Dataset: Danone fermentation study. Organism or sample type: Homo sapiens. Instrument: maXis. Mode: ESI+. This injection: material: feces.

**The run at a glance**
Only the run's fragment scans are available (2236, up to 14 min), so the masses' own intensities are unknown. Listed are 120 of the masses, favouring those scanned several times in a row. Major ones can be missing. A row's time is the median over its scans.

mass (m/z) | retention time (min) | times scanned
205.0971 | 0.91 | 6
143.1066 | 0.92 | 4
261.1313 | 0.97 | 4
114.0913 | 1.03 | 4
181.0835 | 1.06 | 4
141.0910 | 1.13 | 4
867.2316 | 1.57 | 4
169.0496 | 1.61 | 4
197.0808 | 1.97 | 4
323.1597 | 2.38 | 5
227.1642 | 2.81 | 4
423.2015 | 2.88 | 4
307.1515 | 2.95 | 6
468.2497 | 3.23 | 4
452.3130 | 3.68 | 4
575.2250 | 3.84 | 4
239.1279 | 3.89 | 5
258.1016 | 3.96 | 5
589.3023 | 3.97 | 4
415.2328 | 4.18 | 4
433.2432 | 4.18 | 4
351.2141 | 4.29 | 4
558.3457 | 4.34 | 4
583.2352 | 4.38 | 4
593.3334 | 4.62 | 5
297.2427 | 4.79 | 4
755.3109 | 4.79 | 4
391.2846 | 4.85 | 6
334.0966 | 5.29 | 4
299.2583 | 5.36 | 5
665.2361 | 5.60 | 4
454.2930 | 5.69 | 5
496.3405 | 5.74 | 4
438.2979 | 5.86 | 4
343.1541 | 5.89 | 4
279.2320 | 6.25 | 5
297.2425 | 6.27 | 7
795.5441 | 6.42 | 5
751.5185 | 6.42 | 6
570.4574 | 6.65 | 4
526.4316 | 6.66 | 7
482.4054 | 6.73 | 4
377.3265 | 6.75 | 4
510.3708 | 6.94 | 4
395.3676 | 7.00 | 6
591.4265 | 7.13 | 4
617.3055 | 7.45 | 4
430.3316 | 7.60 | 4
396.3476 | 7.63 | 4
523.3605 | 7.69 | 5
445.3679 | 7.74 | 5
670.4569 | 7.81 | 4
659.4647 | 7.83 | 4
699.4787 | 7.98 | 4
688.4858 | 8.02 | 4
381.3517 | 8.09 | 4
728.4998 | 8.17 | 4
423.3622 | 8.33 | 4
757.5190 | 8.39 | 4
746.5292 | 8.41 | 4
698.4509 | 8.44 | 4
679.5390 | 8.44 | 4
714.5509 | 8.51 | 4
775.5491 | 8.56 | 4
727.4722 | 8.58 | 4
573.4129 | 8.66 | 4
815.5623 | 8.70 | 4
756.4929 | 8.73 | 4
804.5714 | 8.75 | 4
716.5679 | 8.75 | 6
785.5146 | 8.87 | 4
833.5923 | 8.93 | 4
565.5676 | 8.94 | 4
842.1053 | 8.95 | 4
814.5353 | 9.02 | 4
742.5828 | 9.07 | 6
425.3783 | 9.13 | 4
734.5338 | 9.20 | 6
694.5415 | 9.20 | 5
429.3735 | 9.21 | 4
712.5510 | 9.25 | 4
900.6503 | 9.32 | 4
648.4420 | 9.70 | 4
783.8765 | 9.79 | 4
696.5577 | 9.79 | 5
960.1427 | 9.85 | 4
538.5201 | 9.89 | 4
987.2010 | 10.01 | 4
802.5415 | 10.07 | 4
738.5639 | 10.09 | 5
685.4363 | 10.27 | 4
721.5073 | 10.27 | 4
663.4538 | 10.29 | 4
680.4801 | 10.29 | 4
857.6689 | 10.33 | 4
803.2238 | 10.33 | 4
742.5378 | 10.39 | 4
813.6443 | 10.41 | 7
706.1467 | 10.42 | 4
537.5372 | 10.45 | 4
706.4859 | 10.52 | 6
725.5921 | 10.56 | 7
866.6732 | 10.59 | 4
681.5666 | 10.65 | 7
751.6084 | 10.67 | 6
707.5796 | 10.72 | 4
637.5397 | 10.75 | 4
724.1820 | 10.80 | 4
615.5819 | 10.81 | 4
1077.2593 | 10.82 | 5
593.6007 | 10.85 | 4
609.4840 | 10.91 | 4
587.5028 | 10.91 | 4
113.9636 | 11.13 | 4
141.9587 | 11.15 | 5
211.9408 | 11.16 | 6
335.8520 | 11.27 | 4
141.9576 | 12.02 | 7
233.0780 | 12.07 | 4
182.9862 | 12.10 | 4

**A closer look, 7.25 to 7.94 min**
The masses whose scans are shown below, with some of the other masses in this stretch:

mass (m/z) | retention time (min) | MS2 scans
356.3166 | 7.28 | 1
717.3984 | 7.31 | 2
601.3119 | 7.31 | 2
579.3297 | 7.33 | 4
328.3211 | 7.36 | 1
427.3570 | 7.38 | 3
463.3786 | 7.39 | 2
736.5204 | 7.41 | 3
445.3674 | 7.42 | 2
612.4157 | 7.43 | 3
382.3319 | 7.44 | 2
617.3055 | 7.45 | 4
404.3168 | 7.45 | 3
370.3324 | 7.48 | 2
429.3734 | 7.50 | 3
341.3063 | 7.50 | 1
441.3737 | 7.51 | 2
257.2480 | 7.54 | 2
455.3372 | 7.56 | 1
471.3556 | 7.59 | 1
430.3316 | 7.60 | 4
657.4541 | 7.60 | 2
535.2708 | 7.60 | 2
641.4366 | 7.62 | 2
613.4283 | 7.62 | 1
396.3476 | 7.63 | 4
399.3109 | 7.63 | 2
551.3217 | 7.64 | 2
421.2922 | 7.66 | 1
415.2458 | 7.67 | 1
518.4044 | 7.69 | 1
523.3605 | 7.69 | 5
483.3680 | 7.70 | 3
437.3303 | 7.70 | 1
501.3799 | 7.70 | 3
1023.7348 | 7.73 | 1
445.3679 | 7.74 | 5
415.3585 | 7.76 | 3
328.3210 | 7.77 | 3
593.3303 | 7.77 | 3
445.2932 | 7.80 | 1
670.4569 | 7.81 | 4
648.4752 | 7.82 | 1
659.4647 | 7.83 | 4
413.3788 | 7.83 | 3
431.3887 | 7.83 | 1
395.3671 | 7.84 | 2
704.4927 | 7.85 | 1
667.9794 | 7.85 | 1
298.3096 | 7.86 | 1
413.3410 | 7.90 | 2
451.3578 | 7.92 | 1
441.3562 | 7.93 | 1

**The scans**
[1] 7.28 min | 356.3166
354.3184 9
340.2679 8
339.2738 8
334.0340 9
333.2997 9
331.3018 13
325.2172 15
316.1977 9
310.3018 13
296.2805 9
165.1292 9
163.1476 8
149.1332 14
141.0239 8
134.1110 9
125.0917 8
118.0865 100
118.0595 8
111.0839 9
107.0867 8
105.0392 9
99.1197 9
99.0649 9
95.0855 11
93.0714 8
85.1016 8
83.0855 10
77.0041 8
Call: [M+H]+ of C21H41NO3; a weak lead is N-Palmitoyl valine, CCCCCCCCCCCCCCCC(=O)NC(C(=O)O)C(C)C or something close to it. Likely class: Carboxylic acids and derivatives.
Fragment ions: 83.0855 C6H11+; 85.1016 C6H13+; 95.0855 C7H11+; 118.0865 C5H12NO2+; 149.1332 C11H17+; 163.1476 C12H19+

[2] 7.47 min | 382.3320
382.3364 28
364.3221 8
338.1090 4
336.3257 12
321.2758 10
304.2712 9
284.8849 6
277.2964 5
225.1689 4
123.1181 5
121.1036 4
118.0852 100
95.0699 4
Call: Composition C23H44NO3+; not identified further.

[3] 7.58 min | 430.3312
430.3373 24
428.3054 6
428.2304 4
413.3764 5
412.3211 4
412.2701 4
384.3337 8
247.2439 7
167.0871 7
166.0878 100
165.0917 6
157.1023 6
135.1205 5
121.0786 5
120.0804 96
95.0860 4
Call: Composition C27H44NO3+; not identified further. This scan alone may not settle the call.

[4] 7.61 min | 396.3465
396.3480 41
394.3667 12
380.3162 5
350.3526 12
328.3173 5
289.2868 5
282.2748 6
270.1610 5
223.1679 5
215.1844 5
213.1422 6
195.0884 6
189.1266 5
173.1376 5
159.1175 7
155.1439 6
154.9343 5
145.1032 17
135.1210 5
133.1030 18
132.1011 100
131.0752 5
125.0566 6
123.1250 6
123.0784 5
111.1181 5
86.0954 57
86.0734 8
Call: Probably FA 18:1 amide of leucine, C24H45NO3, as [M+H]+.

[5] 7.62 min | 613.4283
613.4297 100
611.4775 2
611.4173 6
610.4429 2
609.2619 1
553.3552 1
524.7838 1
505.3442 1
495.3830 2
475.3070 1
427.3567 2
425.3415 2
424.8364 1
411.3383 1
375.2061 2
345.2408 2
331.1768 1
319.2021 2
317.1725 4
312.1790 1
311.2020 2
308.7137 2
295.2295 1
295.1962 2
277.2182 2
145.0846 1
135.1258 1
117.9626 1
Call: Ion formula probably C32H62NaO9+. This ion alone may not settle the call.

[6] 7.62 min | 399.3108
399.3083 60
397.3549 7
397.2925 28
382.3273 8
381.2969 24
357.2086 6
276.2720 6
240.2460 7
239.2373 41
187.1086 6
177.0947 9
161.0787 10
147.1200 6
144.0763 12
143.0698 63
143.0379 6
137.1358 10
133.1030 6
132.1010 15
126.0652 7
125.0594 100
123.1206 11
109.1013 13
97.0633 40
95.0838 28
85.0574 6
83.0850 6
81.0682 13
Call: Ion formula probably C23H43O5+. This scan alone may not settle the call.
Fragment ions: 83.0850 C6H11+; 109.1013 C8H13+; 125.0594 C7H9O2+; 143.0698 C7H11O3+; 239.2373 C16H31O+; 399.3083 C23H43O5+ (precursor)

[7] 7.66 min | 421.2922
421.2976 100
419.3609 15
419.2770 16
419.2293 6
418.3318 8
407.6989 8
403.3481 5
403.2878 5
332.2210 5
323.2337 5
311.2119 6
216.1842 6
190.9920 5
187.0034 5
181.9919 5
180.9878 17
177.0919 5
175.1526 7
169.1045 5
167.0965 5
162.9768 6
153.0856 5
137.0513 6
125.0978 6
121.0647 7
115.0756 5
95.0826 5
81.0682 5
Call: Low-mass fragments fit 115.0756 C6H11O2+. No formula scored well. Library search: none.

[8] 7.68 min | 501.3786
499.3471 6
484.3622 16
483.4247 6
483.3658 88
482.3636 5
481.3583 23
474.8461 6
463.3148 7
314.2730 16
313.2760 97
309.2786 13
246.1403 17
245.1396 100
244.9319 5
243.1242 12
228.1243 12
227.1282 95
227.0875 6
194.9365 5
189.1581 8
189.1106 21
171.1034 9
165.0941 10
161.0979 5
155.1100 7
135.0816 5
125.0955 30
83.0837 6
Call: Ion formula probably C28H53O7+.
Fragment ions: 125.0955 C8H13O+; 227.1282 C12H19O4+; 245.1396 C12H21O5+; 309.2786 C20H37O2+; 483.3658 C28H51O6+ (H2O lost)

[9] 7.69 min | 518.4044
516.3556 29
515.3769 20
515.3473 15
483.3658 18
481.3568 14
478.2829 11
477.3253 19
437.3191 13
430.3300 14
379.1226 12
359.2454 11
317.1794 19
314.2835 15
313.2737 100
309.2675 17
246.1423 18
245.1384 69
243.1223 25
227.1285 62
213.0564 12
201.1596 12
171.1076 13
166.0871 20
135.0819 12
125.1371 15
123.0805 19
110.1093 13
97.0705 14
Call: Ion formula probably C28H56NO7+.
Fragment ions: 123.0805 C8H11O+; 166.0871 C9H12NO2+; 227.1285 C12H19O4+; 243.1223 C12H19O5+; 245.1384 C12H21O5+; 313.2737 C19H37O3+; 430.3300 C27H44NO3+; 483.3658 C28H51O6+ (H2O + NH3 lost)

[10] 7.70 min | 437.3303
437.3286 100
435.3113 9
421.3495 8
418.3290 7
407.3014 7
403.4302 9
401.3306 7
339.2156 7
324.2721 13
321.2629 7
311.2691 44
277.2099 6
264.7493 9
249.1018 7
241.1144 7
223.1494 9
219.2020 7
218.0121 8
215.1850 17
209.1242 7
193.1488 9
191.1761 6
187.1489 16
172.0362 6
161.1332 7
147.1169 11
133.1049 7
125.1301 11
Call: Low-mass fragments fit 161.1332 C12H17+, 147.1169 C11H15+. No formula scored well. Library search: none.

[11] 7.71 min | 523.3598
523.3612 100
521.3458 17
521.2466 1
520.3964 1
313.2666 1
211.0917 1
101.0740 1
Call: Ion formula probably C30H51O7+. This scan alone may not settle the call.

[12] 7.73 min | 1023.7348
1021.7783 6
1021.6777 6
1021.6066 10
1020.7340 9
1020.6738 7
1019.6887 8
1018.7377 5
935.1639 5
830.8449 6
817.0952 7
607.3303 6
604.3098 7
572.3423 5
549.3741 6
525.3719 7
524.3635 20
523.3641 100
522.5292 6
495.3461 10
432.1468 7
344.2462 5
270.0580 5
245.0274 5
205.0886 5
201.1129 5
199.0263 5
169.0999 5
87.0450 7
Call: Ion formula probably C56H104NaO14+. This scan alone may not settle the call. Much of the strong signal is not assigned to this ion.

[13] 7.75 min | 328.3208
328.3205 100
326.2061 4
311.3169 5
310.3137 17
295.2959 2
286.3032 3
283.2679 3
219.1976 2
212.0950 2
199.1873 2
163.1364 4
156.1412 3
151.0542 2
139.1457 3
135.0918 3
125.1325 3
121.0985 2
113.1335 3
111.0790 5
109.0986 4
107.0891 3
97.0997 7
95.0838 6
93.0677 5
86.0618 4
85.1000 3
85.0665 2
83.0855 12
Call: Composition C20H42NO2+; not identified further.

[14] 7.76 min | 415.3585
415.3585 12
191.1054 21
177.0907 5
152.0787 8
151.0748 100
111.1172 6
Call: Ion formula probably C28H47O2+.
Fragment ions: 111.1172 C8H15+; 151.0748 C9H11O2+; 177.0907 C11H13O2+; 415.3585 C28H47O2+ (precursor)
Possible structures for C28H46O2 [M+H]+ (probability): CC(C)=CCCC(C)CCCC(C)CCCC1(C)CCc2cc(O)c(C)c(C)c2O1 (28%); CC(C)=CCCC(C)CCCC(C)CCCC1(C)CCc2c(C)c(O)cc(C)c2O1 (13%); not listed (59%)

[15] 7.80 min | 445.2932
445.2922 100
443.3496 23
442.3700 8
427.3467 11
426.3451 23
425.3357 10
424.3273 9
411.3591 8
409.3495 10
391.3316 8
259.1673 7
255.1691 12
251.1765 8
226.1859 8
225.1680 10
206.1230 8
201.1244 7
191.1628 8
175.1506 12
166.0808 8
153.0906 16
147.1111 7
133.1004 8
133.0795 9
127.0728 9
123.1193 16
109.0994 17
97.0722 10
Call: Ion formula probably C25H42NaO5+. This ion alone may not settle the call.

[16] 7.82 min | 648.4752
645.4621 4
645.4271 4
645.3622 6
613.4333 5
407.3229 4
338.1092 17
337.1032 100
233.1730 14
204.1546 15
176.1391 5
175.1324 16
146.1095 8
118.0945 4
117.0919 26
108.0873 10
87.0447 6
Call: Low-mass fragments fit 117.0919 C6H13O2+, 87.0447 C4H7O2+. No formula scored well. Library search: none.

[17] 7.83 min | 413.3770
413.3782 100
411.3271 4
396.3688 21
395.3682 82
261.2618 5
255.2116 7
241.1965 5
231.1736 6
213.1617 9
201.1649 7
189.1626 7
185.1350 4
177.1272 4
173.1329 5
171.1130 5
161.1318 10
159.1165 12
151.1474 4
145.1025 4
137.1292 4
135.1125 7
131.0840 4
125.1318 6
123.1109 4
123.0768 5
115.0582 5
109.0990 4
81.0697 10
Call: Composition C29H49O+; not identified further. Likely class: Steroids and steroid derivatives.
Fragment ions: 81.0697 C6H9+; 125.1318 C9H17+; 151.1474 C11H19+; 159.1165 C12H15+; 161.1318 C12H17+; 173.1329 C13H17+; 177.1272 C12H17O+; 201.1649 C15H21+; 231.1736 C16H23O+; 255.2116 C19H27+; 395.3682 C29H47+ (H2O lost); 413.3782 C29H49O+ (precursor)
Possible structures for C29H48O [M+H]+ (probability): 4,4-dimethyl-8,14-cholestadien-3beta-ol, CC(C)CCCC(C)C1CC=C2C3=C(CCC21C)C1(C)CCC(O)C(C)(C)C1CC3 (9%); CC(C)CCCC(C)C1CCC2C3=CC=C4CCC(O)CCC4(C)C(CCC21C)C3 (4%); 24-methylene-25-methyl-cholest-7-en-3beta-ol, C=C(CCC(C)C1CCC2C3=CCC4CC(O)CCC4(C)C3CCC21C)C(C)(C)C (3%); not listed (84%)

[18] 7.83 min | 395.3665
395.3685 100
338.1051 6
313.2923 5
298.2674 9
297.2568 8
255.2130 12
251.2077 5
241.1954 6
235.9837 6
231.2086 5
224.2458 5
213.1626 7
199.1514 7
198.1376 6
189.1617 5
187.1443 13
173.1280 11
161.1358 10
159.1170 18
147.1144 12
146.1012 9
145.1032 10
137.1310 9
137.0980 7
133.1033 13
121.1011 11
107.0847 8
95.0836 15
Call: Ion formula probably C29H47+.

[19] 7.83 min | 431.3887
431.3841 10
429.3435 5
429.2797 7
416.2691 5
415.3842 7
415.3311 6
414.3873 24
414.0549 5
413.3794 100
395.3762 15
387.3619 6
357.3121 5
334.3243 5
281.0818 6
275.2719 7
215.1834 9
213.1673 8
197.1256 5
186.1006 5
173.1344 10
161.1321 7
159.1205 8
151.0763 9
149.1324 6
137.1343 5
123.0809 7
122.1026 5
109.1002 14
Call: Composition C29H51O2+; not identified further.
Fragment ions: 123.0809 C8H11O+; 149.1324 C11H17+; 151.0763 C9H11O2+; 161.1321 C12H17+; 275.2719 C20H35+; 387.3619 C27H47O+ (C2H4O lost); 413.3794 C29H49O+ (H2O lost); 414.3873 C29H50O+•; 431.3841 C29H51O2+ (precursor)

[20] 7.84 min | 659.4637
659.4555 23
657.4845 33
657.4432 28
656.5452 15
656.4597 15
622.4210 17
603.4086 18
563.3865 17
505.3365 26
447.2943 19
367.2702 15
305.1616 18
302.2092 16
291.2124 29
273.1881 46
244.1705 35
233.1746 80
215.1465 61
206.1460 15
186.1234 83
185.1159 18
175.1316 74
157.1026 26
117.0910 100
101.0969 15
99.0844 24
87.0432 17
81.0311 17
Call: Low-mass fragments fit 101.0969 C6H13O+, 87.0432 C4H7O2+. No formula scored well. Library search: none.

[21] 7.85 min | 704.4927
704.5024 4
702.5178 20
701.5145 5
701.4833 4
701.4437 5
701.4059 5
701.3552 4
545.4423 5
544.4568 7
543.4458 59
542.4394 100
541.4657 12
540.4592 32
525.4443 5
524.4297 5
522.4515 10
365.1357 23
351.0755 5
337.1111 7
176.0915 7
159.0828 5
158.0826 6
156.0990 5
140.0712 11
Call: Losses from the precursor: C6H10O5 to 542.4394. Low-mass fragments fit 140.0712 C7H10NO2+. No formula scored well. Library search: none.

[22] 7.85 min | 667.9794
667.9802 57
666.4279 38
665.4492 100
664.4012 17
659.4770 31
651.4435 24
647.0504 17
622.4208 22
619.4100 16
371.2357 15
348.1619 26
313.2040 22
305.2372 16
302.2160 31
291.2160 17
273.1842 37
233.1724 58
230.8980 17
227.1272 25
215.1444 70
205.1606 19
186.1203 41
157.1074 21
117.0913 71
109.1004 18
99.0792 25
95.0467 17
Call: Low-mass fragments fit 117.0913 C6H13O2+, 109.1004 C8H13+. No formula scored well. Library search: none.

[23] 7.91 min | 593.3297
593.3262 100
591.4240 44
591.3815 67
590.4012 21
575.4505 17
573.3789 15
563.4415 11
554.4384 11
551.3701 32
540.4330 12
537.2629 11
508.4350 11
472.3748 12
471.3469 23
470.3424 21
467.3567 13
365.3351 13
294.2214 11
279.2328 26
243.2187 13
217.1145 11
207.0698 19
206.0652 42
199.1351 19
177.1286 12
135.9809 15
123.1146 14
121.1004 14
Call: Low-mass fragments fit 121.1004 C9H13+. No formula scored well. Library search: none.

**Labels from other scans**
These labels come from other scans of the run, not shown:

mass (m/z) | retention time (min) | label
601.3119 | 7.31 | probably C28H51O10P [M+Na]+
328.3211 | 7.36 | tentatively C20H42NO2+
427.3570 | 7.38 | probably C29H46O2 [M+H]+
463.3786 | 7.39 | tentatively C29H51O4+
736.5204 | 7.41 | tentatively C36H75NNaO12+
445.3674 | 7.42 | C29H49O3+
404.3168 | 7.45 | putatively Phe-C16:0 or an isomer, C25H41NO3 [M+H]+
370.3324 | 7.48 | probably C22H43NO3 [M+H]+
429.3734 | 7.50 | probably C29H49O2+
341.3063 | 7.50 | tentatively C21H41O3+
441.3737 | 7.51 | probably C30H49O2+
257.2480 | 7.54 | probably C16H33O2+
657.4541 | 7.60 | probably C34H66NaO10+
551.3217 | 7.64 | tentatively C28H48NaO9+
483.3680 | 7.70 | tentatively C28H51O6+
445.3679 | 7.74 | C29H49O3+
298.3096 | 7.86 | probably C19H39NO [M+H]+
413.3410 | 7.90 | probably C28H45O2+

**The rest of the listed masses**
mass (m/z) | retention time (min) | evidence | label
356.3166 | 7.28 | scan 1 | tentatively N-Palmitoyl valine or an isomer, C21H41NO3 [M+H]+
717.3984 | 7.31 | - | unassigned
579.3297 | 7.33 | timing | probably [M+H]+ of the molecule that gives 601.3119 (C28H51O10P)
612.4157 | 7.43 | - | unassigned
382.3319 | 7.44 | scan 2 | probably C23H44NO3+
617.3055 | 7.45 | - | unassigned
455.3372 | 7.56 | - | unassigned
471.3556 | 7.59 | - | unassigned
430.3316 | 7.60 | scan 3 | probably C27H44NO3+
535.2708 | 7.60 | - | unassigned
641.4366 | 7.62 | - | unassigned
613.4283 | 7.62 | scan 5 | tentatively C32H62NaO9+
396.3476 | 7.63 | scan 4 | likely FA 18:1 amide of leucine, C24H45NO3 [M+H]+
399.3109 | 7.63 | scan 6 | tentatively C23H43O5+
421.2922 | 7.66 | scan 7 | unassigned
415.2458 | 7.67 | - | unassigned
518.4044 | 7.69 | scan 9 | tentatively C28H56NO7+
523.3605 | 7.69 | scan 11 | tentatively C30H51O7+
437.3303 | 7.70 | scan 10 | unassigned
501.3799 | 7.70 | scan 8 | tentatively C28H53O7+
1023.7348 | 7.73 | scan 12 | tentatively C56H104NaO14+ (the spectrum may be mixed)
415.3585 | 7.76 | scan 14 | tentatively C28H47O2+
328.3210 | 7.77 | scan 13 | probably C20H42NO2+
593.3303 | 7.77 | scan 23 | unassigned
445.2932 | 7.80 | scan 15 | tentatively C25H42NaO5+
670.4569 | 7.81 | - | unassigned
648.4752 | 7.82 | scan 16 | unassigned
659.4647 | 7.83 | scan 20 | unassigned
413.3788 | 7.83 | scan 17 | C29H49O+
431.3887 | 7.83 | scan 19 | C29H51O2+
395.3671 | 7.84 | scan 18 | tentatively C29H47+
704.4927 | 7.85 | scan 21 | unassigned
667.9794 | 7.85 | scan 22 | unassigned
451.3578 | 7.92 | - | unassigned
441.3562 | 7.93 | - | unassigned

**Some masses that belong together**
- At 7.31 min, 2 masses probably come from one molecule, C28H51O10P: 601.3119 [M+Na]+ and 579.3297 [M+H]+.